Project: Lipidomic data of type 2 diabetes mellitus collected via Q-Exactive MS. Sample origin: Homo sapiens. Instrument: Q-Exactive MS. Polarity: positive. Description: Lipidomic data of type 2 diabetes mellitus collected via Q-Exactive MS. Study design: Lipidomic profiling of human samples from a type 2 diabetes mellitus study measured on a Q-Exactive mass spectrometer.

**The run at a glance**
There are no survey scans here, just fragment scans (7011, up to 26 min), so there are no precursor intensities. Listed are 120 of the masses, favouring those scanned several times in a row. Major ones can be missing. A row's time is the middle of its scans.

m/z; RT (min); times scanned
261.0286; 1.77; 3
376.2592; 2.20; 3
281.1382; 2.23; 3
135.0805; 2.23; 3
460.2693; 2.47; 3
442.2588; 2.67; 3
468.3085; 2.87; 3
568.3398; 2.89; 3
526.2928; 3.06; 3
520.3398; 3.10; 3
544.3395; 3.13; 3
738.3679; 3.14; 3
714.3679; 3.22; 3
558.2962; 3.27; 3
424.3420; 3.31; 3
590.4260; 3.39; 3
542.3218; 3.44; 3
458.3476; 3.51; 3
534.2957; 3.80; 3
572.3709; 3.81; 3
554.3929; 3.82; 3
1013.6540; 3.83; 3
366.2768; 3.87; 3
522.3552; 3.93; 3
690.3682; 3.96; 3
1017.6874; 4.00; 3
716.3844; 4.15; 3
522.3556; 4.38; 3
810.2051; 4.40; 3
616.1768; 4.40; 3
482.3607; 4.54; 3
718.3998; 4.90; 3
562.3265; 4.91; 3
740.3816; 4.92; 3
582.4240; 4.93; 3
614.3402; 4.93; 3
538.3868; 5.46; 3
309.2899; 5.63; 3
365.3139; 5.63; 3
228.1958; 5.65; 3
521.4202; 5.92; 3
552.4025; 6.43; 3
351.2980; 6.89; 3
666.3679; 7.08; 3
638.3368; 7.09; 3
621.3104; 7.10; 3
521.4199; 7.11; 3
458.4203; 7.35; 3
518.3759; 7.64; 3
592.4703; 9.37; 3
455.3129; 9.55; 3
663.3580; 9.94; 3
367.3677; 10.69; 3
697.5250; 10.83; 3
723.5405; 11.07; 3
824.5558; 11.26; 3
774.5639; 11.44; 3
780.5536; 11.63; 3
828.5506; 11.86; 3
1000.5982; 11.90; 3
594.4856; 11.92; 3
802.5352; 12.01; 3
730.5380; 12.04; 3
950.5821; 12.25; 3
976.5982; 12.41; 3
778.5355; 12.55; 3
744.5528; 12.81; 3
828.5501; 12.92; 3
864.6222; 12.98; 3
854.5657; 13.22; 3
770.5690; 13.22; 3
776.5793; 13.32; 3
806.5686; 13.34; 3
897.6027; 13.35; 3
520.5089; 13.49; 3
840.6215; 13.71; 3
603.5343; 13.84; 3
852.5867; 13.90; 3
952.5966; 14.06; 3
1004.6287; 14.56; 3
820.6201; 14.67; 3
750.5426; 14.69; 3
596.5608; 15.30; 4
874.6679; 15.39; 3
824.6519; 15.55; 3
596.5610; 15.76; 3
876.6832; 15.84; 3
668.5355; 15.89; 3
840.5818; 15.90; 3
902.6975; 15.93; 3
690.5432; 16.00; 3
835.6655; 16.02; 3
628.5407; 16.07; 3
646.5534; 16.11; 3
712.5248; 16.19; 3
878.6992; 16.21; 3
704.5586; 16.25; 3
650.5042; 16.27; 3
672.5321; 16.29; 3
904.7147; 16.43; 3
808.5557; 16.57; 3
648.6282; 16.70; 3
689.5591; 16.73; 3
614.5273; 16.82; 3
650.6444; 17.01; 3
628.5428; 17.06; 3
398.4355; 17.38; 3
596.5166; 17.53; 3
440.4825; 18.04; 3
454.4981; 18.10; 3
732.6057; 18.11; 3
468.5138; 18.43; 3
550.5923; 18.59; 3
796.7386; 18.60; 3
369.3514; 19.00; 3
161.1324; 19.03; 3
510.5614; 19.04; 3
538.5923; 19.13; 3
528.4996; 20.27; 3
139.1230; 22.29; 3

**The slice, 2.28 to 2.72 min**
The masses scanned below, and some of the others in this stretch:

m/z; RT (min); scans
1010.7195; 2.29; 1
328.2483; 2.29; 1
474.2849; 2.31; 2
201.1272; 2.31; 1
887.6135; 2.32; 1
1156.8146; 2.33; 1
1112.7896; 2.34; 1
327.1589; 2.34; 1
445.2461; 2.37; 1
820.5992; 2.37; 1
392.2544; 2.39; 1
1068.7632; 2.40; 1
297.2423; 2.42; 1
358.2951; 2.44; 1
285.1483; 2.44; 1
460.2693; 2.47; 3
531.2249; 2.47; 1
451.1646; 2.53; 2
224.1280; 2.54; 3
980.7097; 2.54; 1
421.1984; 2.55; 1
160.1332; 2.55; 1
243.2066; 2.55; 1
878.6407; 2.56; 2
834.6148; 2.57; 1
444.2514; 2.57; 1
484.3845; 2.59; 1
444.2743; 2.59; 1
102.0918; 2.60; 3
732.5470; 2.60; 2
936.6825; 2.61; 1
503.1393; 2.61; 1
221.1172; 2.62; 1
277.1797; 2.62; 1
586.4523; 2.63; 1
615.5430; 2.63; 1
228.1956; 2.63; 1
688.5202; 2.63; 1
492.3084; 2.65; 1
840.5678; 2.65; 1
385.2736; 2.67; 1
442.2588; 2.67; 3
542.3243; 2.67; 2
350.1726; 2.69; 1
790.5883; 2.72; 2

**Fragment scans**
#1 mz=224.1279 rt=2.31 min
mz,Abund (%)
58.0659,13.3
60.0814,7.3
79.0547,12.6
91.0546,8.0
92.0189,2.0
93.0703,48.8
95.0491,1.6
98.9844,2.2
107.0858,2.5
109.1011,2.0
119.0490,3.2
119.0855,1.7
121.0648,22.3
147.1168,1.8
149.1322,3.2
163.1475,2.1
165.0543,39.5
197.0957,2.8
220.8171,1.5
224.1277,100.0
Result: Ion formula C12H18NO3+; adduct and structure open. Confidence 1.00.
Assigned peaks: 58.0659: C3H8N+; 60.0814: C3H10N+; 79.0547: C6H7+; 91.0546: C7H7+; 93.0703: C7H9+; 107.0858: C8H11+; 109.1011: C8H13+; 119.0490: C8H7O+; 121.0648: C8H9O+; 149.1322: C11H17+; 165.0543: C9H9O3+; 224.1277: C12H18NO3+ precursor
Candidates for C12H18NO3 [M]+, with the chance of each: tyrosine betaine, C[N+](C)(C)C(Cc1ccc(O)cc1)C(=O)O 10%; C[N+](C)(C)CC(OC(=O)O)c1ccccc1 (in silico) 5%; something else 85%

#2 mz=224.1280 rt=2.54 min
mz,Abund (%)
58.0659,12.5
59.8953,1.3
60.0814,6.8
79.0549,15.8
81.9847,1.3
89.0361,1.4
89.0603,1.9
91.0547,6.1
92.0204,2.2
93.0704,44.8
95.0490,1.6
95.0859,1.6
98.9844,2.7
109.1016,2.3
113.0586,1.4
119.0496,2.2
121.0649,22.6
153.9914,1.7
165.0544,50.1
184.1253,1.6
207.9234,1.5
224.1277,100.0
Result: Ion formula C12H18NO3+; adduct and structure open. Confidence 1.00.
Assigned peaks: 58.0659: C3H8N+; 60.0814: C3H10N+; 79.0549: C6H7+; 91.0547: C7H7+; 93.0704: C7H9+; 109.1016: C8H13+; 119.0496: C8H7O+; 121.0649: C8H9O+; 165.0544: C9H9O3+; 224.1277: C12H18NO3+ precursor
Candidates for C12H18NO3 [M]+, with the chance of each: tyrosine betaine, C[N+](C)(C)C(Cc1ccc(O)cc1)C(=O)O 10%; C[N+](C)(C)CC(OC(=O)O)c1ccccc1 (in silico) 5%; something else 85%

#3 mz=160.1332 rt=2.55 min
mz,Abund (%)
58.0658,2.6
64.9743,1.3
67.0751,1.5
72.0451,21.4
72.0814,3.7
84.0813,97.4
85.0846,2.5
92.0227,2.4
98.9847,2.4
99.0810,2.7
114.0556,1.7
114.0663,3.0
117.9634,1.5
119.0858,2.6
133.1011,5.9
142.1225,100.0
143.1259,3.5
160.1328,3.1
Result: Ion formula C8H18NO2+; adduct and structure open. Confidence 1.00.
Assigned peaks: 72.0451: C3H6NO+; 84.0813: C5H10N+; 142.1225: C8H16NO+; 160.1328: C8H18NO2+ precursor

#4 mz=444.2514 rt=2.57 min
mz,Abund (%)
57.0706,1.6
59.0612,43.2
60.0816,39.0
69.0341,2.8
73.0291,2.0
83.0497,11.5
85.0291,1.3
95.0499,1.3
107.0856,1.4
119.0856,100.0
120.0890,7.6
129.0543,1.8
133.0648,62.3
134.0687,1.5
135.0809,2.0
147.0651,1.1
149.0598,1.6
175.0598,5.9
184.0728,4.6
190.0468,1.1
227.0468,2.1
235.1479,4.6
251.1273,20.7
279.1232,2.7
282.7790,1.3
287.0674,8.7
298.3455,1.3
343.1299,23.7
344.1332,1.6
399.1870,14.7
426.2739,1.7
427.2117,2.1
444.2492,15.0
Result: Small ions: 133.0648 C9H9O+, 119.0856 C9H11+, 83.0497 C5H7O+. Formula: undetermined. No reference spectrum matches.

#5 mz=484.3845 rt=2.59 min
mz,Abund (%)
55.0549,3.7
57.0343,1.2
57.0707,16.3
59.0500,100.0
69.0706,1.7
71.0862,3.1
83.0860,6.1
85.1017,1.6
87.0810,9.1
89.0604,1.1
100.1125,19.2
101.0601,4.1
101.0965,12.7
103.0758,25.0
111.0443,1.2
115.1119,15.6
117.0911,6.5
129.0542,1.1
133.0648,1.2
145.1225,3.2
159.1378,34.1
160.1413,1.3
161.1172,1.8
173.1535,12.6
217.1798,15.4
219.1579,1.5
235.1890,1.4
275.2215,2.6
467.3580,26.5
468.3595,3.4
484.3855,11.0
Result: Ion formula probably C24H54NO8+. Confidence 0.52.
Assigned peaks: 57.0707: C4H9+; 59.0500: C3H7O+; 83.0860: C6H11+; 87.0810: C5H11O+; 101.0601: C5H9O2+; 101.0965: C6H13O+; 103.0758: C5H11O2+; 115.1119: C7H15O+; 117.0911: C6H13O2+; 159.1378: C9H19O2+; 173.1535: C10H21O2+; 217.1798: C12H25O3+; 467.3580: C24H51O8+; 484.3855: C24H54NO8+ precursor

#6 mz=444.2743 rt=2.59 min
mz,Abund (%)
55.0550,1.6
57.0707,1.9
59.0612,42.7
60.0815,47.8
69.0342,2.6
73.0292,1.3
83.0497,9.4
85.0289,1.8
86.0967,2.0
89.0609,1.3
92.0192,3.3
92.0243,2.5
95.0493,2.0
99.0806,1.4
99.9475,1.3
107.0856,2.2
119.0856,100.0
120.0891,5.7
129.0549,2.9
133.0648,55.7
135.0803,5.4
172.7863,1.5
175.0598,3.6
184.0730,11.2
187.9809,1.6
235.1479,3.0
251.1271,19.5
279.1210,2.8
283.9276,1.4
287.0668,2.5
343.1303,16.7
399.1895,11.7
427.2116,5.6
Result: Small ions: 133.0648 C9H9O+, 119.0856 C9H11+, 83.0497 C5H7O+. Formula: undetermined. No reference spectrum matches.

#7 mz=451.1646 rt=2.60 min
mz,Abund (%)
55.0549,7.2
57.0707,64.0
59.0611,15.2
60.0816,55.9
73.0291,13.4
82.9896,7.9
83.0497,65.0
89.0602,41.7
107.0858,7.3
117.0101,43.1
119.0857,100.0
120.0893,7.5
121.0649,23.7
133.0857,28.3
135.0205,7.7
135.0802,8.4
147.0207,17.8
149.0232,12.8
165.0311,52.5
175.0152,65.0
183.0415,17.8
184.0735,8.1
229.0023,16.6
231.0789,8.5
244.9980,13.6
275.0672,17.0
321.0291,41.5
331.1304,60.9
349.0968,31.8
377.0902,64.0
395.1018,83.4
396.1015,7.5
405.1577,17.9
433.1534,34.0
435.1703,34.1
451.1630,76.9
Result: Small ions: 121.0649 C8H9O+, 119.0857 C9H11+, 107.0858 C8H11+, 89.0602 C4H9O2+, 83.0497 C5H7O+, 73.0291 C3H5O2+. Formula: undetermined. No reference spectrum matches.

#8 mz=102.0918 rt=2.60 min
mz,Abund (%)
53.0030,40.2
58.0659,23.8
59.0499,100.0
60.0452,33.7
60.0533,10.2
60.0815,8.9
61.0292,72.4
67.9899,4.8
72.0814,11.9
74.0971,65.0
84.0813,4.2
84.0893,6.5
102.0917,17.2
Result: Ion formula probably C5H12NO+. Confidence 0.90.
Assigned peaks: 58.0659: C3H8N+; 59.0499: C3H7O+; 60.0452: C2H6NO+; 60.0815: C3H10N+; 72.0814: C4H10N+; 74.0971: C4H12N+; 84.0813: C5H10N+; 102.0917: C5H12NO+ precursor

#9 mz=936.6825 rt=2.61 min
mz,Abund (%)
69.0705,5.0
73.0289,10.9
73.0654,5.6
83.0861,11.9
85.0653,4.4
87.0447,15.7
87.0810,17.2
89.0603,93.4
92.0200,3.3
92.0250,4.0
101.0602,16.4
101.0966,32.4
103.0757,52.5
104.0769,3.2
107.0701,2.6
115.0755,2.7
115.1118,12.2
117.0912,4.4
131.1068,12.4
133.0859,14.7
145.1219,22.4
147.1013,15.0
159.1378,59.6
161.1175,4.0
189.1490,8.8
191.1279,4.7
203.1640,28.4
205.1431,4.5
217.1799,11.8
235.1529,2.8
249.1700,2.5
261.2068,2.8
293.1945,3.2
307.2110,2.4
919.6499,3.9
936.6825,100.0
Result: Ion formula probably C46H98NO17+. This spectrum alone may not be enough to confirm it. Confidence 0.67.
Assigned peaks: 69.0705: C5H9+; 73.0289: C3H5O2+; 73.0654: C4H9O+; 83.0861: C6H11+; 85.0653: C5H9O+; 87.0447: C4H7O2+; 87.0810: C5H11O+; 89.0603: C4H9O2+; 101.0602: C5H9O2+; 101.0966: C6H13O+; 103.0757: C5H11O2+; 115.1118: C7H15O+; 117.0912: C6H13O2+; 131.1068: C7H15O2+; 133.0859: C6H13O3+; 145.1219: C8H17O2+; 147.1013: C7H15O3+; 159.1378: C9H19O2+; 161.1175: C8H17O3+; 189.1490: C10H21O3+; 191.1279: C9H19O4+; 203.1640: C11H23O3+; 205.1431: C10H21O4+; 217.1799: C12H25O3+; 936.6825: C46H98NO17+ precursor
Candidates for C46H94O17 [M+NH4]+, with the chance of each: CCCCCCCCCCOCC(C)OCC(C)OCC(C)OCC(C)OCCOCCOCCOCCOCCOCCOCCOCCOCCOCCOCCOCCO (in silico) 10%; something else 90%

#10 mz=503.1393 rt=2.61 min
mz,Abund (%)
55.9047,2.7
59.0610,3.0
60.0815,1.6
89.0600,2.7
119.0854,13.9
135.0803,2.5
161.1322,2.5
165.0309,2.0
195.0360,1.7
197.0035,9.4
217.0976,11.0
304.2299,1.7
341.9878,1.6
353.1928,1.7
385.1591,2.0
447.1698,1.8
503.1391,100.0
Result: Small ions: 89.0600 C4H9O2+, 59.0610 C2H7N2+. Formula: undetermined. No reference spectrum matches.

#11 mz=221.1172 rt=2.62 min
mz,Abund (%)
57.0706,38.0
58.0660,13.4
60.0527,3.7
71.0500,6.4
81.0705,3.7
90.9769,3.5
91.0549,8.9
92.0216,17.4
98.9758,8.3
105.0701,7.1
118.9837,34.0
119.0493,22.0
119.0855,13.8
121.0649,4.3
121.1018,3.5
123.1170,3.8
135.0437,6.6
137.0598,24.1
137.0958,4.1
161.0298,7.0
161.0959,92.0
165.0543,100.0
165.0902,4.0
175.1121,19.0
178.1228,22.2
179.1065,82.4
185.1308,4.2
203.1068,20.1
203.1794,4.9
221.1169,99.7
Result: Ion C13H17O3+, likely [M+H]+ of C13H16O3; structure open. Confidence 0.73.
Assigned peaks: 57.0706: C4H9+; 71.0500: C4H7O+; 91.0549: C7H7+; 105.0701: C8H9+; 119.0493: C8H7O+; 119.0855: C9H11+; 121.0649: C8H9O+; 135.0437: C8H7O2+; 137.0598: C8H9O2+; 137.0958: C9H13O+; 161.0959: C11H13O+; 165.0543: C9H9O3+; 175.1121: C12H15O+; 179.1065: C11H15O2+; 203.1068: C13H15O2+; 221.1169: C13H17O3+ precursor

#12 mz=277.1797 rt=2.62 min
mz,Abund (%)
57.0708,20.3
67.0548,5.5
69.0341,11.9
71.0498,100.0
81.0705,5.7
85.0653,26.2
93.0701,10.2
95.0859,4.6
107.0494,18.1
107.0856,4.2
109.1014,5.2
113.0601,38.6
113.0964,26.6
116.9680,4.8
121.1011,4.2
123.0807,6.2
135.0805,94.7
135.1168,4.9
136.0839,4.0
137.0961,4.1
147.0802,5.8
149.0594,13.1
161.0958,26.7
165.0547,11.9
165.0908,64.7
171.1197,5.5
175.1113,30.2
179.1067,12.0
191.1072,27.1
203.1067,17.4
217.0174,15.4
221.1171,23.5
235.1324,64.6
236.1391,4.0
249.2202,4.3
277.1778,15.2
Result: Ion C17H25O3+, likely [M+H]+ of C17H24O3; structure open. Confidence 0.78.
Assigned peaks: 57.0708: C4H9+; 67.0548: C5H7+; 69.0341: C4H5O+; 71.0498: C4H7O+; 81.0705: C6H9+; 85.0653: C5H9O+; 93.0701: C7H9+; 95.0859: C7H11+; 107.0494: C7H7O+; 107.0856: C8H11+; 109.1014: C8H13+; 113.0601: C6H9O2+; 113.0964: C7H13O+; 121.1011: C9H13+; 123.0807: C8H11O+; 135.0805: C9H11O+; 135.1168: C10H15+; 137.0961: C9H13O+; 147.0802: C10H11O+; 149.0594: C9H9O2+; 161.0958: C11H13O+; 165.0547: C9H9O3+; 165.0908: C10H13O2+; 179.1067: C11H15O2+; 191.1072: C12H15O2+; 203.1067: C13H15O2+; 221.1171: C13H17O3+; 277.1778: C17H25O3+ precursor

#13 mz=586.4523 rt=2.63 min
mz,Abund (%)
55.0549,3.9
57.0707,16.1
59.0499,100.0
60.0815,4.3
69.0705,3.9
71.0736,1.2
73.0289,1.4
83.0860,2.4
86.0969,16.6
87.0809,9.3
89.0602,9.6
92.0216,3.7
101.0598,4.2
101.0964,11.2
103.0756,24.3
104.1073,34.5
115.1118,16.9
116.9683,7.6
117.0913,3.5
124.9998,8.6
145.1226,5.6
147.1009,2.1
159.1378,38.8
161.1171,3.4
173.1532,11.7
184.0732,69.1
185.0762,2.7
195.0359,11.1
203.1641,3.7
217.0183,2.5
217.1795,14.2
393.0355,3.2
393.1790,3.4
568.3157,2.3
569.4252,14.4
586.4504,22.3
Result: Small ions: 145.1226 C8H17O2+, 115.1118 C7H15O+, 104.1073 C5H14NO+, 103.0756 C5H11O2+, 101.0964 C6H13O+, 89.0602 C4H9O2+, 87.0809 C5H11O+, 86.0969 C5H12N+. Formula: undetermined. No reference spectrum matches.

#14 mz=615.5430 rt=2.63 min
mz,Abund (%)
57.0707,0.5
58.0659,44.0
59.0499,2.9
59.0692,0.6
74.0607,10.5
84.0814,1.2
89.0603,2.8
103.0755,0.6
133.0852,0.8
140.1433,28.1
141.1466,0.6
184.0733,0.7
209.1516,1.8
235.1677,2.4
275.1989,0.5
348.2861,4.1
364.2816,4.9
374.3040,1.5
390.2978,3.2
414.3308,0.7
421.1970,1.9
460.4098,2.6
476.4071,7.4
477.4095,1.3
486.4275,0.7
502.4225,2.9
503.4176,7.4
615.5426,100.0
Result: Small ions: 140.1433 C9H18N+, 89.0603 C4H9O2+, 74.0607 C3H8NO+. Formula: undetermined. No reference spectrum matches.

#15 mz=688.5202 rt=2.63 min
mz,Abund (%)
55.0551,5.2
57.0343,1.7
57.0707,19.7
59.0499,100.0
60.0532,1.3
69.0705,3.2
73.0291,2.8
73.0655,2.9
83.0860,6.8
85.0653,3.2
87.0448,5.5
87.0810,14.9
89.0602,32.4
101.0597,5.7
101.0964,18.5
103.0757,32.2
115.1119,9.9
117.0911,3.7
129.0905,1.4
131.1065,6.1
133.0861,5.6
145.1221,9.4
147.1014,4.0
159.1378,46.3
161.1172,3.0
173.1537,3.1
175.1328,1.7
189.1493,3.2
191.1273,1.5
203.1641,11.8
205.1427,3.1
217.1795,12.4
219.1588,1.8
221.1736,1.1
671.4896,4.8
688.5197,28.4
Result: Ion C34H74NO12+, likely [M+NH4]+ of C34H70O12; structure open. Confidence 0.88. Likely class: Organooxygen compounds.
Assigned peaks: 55.0551: C4H7+; 57.0707: C4H9+; 59.0499: C3H7O+; 83.0860: C6H11+; 87.0448: C4H7O2+; 87.0810: C5H11O+; 89.0602: C4H9O2+; 101.0597: C5H9O2+; 101.0964: C6H13O+; 103.0757: C5H11O2+; 115.1119: C7H15O+; 131.1065: C7H15O2+; 133.0861: C6H13O3+; 145.1221: C8H17O2+; 147.1014: C7H15O3+; 159.1378: C9H19O2+; 203.1641: C11H23O3+; 217.1795: C12H25O3+; 688.5197: C34H74NO12+ precursor

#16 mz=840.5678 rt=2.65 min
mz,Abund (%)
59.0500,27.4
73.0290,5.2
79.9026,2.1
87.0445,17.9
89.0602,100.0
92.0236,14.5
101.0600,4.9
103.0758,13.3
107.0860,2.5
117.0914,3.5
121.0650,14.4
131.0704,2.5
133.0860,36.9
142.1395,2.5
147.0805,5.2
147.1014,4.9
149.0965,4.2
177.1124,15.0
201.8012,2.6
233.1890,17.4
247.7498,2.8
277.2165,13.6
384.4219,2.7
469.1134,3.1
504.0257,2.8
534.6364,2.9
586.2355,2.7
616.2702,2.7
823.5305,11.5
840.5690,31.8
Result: [M+NH4]+ of C42H78O15; a weak lead is Triton X-100.14, CC(C)(C)CC(C)(C)c1ccc(OCCOCCOCCOCCOCCOCCOCCOCCOCCOCCOCCOCCOCCOCCO)cc1 or something close to it. Confidence 0.50.
Assigned peaks: 59.0500: C3H7O+; 73.0290: C3H5O2+; 87.0445: C4H7O2+; 89.0602: C4H9O2+; 101.0600: C5H9O2+; 103.0758: C5H11O2+; 121.0650: C8H9O+; 133.0860: C6H13O3+; 147.0805: C10H11O+; 147.1014: C7H15O3+; 149.0965: C10H13O+; 177.1124: C8H17O4+; 277.2165: C18H29O2+; 840.5690: C42H82NO15+ precursor
Candidates for C42H78O15 [M+NH4]+, with the chance of each: Triton X-100.14, CC(C)(C)CC(C)(C)c1ccc(OCCOCCOCCOCCOCCOCCOCCOCCOCCOCCOCCOCCOCCOCCO)cc1 32%; CCCCCCCCc1ccc(OCCOCCOCCOCCOCCOCCOCCOCCOCCOCCOCCOCCOCCOCCO)cc1 27%; something else 41%

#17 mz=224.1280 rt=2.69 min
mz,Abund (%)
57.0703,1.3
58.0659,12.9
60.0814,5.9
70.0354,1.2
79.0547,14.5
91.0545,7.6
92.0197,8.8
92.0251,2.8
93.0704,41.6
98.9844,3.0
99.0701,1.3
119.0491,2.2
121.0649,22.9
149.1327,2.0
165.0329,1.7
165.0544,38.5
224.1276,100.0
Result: Ion formula C12H18NO3+; adduct and structure open. Confidence 1.00.
Assigned peaks: 58.0659: C3H8N+; 60.0814: C3H10N+; 79.0547: C6H7+; 91.0545: C7H7+; 93.0704: C7H9+; 119.0491: C8H7O+; 121.0649: C8H9O+; 149.1327: C11H17+; 165.0544: C9H9O3+; 224.1276: C12H18NO3+ precursor
Candidates for C12H18NO3 [M]+, with the chance of each: tyrosine betaine, C[N+](C)(C)C(Cc1ccc(O)cc1)C(=O)O 10%; C[N+](C)(C)CC(OC(=O)O)c1ccccc1 (in silico) 5%; something else 85%

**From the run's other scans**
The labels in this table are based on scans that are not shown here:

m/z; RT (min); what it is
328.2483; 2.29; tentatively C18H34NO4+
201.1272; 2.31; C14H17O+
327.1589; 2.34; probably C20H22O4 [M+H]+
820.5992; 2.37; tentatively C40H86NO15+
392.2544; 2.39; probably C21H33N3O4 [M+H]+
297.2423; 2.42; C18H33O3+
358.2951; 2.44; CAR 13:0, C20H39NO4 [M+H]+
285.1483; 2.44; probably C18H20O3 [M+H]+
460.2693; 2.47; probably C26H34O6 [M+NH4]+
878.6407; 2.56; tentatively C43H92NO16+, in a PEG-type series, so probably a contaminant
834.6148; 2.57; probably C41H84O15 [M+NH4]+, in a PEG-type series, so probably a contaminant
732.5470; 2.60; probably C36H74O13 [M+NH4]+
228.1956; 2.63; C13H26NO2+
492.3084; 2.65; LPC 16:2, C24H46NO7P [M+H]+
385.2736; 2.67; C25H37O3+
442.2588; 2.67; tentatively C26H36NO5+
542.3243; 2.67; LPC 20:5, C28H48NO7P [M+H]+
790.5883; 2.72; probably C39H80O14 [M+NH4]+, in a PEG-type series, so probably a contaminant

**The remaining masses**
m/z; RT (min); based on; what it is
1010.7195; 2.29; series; likely a PEG-type polymer or detergent, in a series 44.026 Da apart in neutral mass
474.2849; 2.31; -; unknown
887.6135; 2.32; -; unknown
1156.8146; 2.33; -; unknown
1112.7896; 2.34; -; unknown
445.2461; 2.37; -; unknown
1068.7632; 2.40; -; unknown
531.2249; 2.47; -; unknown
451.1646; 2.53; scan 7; unknown
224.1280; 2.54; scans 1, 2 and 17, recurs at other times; C12H18NO3+ (perhaps background, or a peak's tail)
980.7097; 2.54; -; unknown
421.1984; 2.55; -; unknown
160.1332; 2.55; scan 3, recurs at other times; C8H18NO2+ (perhaps background, or a peak's tail)
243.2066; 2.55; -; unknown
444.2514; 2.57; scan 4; unknown
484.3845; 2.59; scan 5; tentatively C24H54NO8+
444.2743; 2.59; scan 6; unknown
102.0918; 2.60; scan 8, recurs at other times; tentatively C5H12NO+ (perhaps background, or a peak's tail)
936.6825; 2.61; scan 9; tentatively C46H98NO17+
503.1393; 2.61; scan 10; unknown
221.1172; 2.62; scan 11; probably C13H16O3 [M+H]+
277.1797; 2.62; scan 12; probably C17H24O3 [M+H]+
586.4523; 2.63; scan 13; unknown
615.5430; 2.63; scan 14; unknown
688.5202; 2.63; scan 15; probably C34H70O12 [M+NH4]+
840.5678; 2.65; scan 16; tentatively Triton X-100.14 or an isomer, C42H78O15 [M+NH4]+, usually a lab contaminant
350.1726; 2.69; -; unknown